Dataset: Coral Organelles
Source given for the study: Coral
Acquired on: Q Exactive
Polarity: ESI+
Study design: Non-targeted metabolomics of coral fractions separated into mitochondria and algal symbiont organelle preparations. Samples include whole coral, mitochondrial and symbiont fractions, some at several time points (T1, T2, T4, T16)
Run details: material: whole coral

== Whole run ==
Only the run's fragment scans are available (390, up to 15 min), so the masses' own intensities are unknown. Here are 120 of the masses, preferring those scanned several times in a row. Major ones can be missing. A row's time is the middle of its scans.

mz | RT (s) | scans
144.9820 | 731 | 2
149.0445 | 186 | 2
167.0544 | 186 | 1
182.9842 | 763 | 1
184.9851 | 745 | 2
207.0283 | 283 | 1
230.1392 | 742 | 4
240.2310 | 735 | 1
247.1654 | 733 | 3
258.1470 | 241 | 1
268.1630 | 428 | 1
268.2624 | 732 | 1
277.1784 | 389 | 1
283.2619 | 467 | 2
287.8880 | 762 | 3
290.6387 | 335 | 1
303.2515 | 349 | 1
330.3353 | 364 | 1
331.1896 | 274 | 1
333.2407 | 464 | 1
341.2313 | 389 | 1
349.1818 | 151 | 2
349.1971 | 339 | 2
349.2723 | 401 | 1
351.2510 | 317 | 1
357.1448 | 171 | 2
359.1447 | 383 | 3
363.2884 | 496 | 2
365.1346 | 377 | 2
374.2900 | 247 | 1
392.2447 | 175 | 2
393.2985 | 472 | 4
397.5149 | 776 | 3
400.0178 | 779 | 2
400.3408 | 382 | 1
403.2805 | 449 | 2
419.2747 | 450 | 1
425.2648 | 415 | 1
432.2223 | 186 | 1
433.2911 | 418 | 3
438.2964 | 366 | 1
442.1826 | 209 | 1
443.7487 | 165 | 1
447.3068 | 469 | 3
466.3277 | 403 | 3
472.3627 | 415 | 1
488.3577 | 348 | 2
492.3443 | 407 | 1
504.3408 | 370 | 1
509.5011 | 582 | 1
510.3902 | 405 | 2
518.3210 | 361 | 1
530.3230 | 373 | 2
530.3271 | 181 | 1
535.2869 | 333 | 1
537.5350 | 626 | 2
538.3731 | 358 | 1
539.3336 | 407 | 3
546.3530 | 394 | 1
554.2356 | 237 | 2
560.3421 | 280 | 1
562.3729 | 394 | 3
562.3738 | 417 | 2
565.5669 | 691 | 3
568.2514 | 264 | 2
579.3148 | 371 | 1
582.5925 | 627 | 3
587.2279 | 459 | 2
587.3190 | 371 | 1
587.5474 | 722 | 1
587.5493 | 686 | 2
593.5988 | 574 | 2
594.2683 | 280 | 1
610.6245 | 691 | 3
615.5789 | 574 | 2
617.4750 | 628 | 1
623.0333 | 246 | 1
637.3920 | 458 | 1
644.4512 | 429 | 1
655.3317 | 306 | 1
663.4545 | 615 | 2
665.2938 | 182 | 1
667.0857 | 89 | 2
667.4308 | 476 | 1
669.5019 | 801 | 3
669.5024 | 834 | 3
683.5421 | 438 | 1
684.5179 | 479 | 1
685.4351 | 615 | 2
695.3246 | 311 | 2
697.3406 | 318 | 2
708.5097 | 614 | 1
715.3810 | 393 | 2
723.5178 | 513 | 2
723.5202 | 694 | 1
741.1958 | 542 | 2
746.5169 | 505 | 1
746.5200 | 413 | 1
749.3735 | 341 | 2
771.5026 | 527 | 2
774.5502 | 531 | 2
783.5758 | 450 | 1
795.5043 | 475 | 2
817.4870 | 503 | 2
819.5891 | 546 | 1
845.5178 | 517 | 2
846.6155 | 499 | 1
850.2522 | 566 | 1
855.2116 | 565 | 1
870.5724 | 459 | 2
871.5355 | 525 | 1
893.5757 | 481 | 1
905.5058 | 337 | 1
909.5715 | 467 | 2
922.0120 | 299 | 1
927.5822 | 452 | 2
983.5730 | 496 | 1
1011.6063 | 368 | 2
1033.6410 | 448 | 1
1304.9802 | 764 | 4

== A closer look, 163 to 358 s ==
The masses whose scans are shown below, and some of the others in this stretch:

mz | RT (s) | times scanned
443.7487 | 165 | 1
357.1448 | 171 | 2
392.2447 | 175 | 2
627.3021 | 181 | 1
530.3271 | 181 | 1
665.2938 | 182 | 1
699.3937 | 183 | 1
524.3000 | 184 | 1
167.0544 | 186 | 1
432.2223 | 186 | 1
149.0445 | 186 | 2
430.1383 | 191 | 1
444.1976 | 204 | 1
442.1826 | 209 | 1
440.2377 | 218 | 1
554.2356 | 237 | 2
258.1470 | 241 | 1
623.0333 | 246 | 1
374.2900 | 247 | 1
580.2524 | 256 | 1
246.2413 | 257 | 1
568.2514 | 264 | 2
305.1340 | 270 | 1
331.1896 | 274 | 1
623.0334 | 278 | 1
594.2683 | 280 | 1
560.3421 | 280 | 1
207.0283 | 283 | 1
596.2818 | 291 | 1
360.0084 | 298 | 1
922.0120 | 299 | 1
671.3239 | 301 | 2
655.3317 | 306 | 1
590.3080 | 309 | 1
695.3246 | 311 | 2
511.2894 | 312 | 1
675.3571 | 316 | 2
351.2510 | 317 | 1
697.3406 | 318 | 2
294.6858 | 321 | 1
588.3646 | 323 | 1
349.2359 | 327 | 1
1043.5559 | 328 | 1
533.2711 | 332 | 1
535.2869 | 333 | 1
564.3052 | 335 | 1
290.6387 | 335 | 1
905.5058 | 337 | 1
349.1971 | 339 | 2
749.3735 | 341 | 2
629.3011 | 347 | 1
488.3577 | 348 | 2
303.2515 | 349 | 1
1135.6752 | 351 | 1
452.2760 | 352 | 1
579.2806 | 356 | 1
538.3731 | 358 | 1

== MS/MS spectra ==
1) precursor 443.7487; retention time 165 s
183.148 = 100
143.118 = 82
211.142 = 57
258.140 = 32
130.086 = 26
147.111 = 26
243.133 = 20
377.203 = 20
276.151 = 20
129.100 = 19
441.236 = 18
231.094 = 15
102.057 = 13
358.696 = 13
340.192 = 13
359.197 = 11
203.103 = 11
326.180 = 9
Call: Small ions: 130.086 C6H12NO2+. Formula: undetermined. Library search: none.

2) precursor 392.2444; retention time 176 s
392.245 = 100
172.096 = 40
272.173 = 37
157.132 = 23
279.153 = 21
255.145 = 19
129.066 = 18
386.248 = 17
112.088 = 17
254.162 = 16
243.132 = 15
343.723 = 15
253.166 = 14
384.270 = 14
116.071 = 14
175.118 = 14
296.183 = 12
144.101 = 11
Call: Small ions: 129.066 C5H9N2O2+, 116.071 C5H10NO2+. Formula: undetermined. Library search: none.

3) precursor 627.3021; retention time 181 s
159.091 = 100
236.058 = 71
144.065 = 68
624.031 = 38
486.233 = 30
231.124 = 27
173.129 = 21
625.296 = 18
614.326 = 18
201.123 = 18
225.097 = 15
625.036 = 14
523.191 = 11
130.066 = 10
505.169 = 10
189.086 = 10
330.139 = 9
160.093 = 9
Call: Small ions: 173.129 C8H17N2O2+, 159.091 C10H11N2+. Formula: undetermined. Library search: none.

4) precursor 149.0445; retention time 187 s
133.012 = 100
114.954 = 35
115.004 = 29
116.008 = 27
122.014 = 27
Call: C5H9O5+; most likely C5H8O5 as [M+H]+. No structure assigned.

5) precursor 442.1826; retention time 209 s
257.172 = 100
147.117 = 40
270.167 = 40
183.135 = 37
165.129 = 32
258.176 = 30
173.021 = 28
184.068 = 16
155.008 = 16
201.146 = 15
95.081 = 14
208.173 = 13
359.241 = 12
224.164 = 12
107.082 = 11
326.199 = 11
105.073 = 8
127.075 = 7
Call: Small ions: 147.117 C11H15+, 127.075 C7H11O2+, 107.082 C3H11N2O2+. Formula: undetermined. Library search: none.

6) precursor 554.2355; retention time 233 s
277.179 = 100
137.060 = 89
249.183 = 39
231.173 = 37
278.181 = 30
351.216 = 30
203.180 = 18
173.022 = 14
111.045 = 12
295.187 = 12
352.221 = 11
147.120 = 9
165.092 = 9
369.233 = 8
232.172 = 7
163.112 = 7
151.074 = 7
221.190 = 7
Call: Small ions: 163.112 C11H15O+. Formula: undetermined. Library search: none.

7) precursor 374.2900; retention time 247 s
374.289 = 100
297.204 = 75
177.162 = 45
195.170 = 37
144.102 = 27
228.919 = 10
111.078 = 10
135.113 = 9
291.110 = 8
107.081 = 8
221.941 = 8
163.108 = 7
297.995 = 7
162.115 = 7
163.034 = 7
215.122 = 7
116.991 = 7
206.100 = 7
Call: Small ions: 163.108 C6H15N2O3+, 144.102 C7H14NO2+, 135.113 C5H15N2O2+, 107.081 C3H11N2O2+. Formula: undetermined. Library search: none.

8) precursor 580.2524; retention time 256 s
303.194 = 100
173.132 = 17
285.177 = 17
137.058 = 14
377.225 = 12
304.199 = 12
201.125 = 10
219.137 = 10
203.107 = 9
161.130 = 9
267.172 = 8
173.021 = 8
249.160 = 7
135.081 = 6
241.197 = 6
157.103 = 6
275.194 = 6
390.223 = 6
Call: Small ions: 173.132 C13H17+. Formula: undetermined. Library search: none.

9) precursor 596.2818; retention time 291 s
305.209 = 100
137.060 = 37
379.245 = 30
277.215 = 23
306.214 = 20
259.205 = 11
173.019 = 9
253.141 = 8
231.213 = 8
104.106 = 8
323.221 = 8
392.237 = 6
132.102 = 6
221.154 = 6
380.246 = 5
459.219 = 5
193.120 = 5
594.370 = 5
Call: Small ions: 137.060 C8H9O2+, 104.106 C5H14NO+. Formula: undetermined. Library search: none.

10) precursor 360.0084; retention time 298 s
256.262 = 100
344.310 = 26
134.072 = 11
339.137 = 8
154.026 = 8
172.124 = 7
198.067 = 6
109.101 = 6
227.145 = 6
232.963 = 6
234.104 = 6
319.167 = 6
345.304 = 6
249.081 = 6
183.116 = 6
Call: Best ion formula, uncertain: C13H11N3NaO4S2+. Much of the strong signal is not assigned to this ion.

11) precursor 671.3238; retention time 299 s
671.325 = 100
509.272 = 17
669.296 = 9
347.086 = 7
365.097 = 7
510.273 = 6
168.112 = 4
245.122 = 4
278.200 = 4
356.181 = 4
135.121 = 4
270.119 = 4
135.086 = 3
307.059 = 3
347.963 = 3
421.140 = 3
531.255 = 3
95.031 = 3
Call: Best ion formula, uncertain: C31H52NaO14+. This scan alone may not settle the call.

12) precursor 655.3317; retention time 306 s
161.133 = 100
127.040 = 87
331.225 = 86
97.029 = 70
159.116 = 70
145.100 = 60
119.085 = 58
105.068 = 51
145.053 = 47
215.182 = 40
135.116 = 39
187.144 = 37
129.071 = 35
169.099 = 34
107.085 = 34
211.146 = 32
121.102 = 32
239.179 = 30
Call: Neutral losses: C12H20O10 to 331.225. Small ions: 161.133 C12H17+, 127.040 C6H7O3+, 119.085 C9H11+, 97.029 C5H5O2+. Formula: undetermined. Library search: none.

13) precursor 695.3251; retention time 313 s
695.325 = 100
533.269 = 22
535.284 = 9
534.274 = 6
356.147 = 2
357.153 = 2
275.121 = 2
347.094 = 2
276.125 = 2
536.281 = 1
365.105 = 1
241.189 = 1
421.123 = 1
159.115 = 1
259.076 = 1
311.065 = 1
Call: Best ion formula, uncertain: C33H52NaO14+. This scan alone may not settle the call.

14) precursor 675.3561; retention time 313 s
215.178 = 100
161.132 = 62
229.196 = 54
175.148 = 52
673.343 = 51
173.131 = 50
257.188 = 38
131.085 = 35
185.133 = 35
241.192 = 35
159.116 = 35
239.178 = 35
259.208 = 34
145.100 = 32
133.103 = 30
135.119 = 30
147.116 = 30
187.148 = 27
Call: Small ions: 161.132 C12H17+. Formula: undetermined. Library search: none.

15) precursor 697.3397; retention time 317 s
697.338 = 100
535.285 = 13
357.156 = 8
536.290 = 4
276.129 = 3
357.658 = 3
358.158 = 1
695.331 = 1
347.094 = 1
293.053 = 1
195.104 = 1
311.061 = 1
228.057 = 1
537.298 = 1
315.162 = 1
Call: Best ion formula, uncertain: C33H54NaO14+. This scan alone may not settle the call.

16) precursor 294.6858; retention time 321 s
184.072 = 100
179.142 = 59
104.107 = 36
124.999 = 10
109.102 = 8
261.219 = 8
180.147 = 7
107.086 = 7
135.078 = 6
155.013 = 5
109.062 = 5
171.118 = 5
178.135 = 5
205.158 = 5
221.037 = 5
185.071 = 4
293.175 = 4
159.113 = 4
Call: Formula: undetermined. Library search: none.

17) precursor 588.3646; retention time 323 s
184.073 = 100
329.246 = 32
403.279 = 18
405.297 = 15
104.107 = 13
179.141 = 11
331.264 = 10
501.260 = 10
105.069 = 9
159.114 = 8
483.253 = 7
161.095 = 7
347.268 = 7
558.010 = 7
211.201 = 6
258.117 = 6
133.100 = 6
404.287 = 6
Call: Probably PC 22:3, C30H54NO8P, as [M+H]+. This scan alone may not settle the call.
Annotated peaks:
501.260 C25H42O8P+ (loss of C5H13N)
331.264 C22H35O2+
184.073 C5H15NO4P+
161.095 C11H13O+
104.107 C5H14NO+

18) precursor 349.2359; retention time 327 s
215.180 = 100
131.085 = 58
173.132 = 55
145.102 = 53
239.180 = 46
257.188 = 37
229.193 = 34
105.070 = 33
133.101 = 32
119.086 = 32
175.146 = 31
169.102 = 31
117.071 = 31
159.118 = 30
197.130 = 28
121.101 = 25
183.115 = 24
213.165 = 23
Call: Best ion formula, uncertain: C21H33O4+. This scan alone may not settle the call.
Annotated peaks:
239.180 C18H23+
215.180 C16H23+ (loss of C5H10O4)
173.132 C13H17+ (loss of C8H16O4)
169.102 C13H13+
145.102 C11H13+
133.101 C10H13+
121.101 C9H13+
119.086 C9H11+
117.071 C9H9+
105.070 C8H9+

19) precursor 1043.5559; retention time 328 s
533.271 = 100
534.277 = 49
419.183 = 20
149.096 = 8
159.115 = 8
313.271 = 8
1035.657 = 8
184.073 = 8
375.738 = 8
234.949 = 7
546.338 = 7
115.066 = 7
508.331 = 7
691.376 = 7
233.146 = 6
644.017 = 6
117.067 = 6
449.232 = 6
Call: Best ion formula, uncertain: C54H84NaO18+. Much of the strong signal is not assigned to this ion.

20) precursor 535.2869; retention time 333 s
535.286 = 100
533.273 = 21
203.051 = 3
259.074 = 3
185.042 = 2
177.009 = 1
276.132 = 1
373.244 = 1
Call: Best ion formula, uncertain: C27H44NaO9+. This scan alone may not settle the call.

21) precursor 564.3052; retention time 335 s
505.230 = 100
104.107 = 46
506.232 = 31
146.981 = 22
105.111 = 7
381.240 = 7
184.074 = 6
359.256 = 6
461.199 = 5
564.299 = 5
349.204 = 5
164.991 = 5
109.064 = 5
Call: Neutral losses: C3H9N to 505.230. Small ions: 104.107 C5H14NO+. Formula: undetermined. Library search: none.

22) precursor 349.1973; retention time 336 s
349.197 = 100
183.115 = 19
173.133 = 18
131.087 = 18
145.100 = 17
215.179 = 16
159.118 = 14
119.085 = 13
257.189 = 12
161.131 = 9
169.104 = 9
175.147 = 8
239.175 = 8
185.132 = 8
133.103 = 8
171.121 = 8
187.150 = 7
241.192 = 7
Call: Best ion formula, uncertain: C21H27F2O2+.

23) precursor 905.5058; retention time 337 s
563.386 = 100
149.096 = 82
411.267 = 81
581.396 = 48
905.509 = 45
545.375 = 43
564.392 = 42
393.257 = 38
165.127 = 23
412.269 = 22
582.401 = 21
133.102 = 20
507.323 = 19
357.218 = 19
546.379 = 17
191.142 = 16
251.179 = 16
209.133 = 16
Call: Best ion formula, uncertain: C52H73O13+.

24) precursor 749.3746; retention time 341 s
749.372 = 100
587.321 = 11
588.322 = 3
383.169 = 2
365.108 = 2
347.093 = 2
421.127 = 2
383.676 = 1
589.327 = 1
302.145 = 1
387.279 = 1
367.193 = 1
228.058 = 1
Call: Best ion formula, uncertain: C37H58NaO14+.
Annotated peaks:
749.372 C37H58NaO14+ (precursor)
587.321 C31H48NaO9+ (loss of C6H10O5)
383.169 C17H28NaO8+
365.108 C14H21O11+

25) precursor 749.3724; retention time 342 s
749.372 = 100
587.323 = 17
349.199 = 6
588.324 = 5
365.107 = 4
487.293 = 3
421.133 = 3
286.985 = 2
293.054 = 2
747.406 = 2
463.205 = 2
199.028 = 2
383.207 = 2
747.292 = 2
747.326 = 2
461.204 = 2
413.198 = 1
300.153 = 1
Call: Best ion formula, uncertain: C37H58NaO14+.
Annotated peaks:
749.372 C37H58NaO14+ (precursor)
587.323 C33H47O9+
461.204 C21H33O11+
383.207 C20H31O7+
365.107 C14H21O11+
349.199 C18H30NaO5+

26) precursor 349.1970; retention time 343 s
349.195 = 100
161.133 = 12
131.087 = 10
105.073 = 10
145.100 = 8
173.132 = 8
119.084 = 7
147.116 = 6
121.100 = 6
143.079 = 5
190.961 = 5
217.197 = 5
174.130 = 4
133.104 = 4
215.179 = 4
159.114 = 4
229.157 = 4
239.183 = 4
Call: Small ions: 161.133 C12H17+, 147.116 C11H15+. Formula: undetermined. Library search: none.

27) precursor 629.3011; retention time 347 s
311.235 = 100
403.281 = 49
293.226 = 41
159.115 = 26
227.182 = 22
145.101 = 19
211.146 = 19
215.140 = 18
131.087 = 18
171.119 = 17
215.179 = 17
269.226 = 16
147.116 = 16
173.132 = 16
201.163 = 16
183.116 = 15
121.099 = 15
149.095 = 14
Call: Small ions: 145.101 C11H13+. Formula: undetermined. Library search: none.

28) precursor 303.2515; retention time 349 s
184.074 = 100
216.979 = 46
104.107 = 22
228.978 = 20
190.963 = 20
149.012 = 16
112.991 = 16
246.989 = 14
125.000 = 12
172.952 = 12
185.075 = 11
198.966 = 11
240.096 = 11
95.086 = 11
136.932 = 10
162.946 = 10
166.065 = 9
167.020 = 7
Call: Small ions: 95.086 C7H11+. Formula: undetermined. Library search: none.

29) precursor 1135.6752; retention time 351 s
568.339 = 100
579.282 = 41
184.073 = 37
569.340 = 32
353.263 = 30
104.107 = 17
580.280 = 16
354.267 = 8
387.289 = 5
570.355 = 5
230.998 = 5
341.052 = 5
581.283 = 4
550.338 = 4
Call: Composition C60H101N2O14P2+; not identified further. This ion alone may not settle the call. Much of the strong signal is not assigned to this ion.

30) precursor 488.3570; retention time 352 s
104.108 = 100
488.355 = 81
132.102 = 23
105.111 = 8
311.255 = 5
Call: Small ions: 132.102 C6H14NO2+, 104.108 C5H14NO+. Formula: undetermined. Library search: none.

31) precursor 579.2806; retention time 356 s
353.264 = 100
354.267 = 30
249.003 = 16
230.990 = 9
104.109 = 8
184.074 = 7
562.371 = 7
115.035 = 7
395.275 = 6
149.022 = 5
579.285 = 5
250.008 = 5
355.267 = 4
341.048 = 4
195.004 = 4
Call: Composition C25H48NaO11S+; not identified further. This ion alone may not settle the call.

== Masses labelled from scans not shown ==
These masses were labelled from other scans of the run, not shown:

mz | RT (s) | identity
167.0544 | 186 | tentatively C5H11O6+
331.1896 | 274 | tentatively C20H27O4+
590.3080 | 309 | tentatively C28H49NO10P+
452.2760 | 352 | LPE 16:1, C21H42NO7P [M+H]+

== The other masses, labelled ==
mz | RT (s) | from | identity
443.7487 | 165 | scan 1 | unassigned
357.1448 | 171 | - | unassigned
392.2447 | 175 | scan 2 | unassigned
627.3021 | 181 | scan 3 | unassigned
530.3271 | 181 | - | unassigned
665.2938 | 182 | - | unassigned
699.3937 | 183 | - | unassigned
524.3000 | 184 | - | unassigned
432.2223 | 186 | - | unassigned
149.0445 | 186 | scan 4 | probably C5H8O5 [M+H]+
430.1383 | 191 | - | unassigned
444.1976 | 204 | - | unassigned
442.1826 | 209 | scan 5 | unassigned
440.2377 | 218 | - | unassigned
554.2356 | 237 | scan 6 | unassigned
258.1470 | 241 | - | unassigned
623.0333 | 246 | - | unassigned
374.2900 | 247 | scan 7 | unassigned
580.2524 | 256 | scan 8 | unassigned
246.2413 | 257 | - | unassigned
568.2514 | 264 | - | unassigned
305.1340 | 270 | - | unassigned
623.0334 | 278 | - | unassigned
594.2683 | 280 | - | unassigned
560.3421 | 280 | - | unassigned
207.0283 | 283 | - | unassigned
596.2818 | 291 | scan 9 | unassigned
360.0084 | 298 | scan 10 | tentatively C13H11N3NaO4S2+ (the spectrum may be mixed)
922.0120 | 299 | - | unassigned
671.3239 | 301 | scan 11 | tentatively C31H52NaO14+
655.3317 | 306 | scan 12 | unassigned
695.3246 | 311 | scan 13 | tentatively C33H52NaO14+
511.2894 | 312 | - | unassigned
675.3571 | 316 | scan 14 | unassigned
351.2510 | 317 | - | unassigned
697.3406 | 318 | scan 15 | tentatively C33H54NaO14+
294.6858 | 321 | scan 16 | unassigned
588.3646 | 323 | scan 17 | likely PC 22:3, C30H54NO8P [M+H]+
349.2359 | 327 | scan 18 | tentatively C21H33O4+
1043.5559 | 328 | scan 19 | tentatively C54H84NaO18+ (the spectrum may be mixed)
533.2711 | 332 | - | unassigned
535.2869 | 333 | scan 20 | tentatively C27H44NaO9+
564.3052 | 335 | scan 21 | unassigned
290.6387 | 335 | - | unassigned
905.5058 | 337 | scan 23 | tentatively C52H73O13+
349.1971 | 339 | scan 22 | tentatively C21H27F2O2+
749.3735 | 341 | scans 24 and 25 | tentatively C37H58NaO14+
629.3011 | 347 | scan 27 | unassigned
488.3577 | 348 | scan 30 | unassigned
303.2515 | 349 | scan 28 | unassigned
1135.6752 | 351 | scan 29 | probably C60H101N2O14P2+ (the spectrum may be mixed)
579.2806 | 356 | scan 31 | probably C25H48NaO11S+
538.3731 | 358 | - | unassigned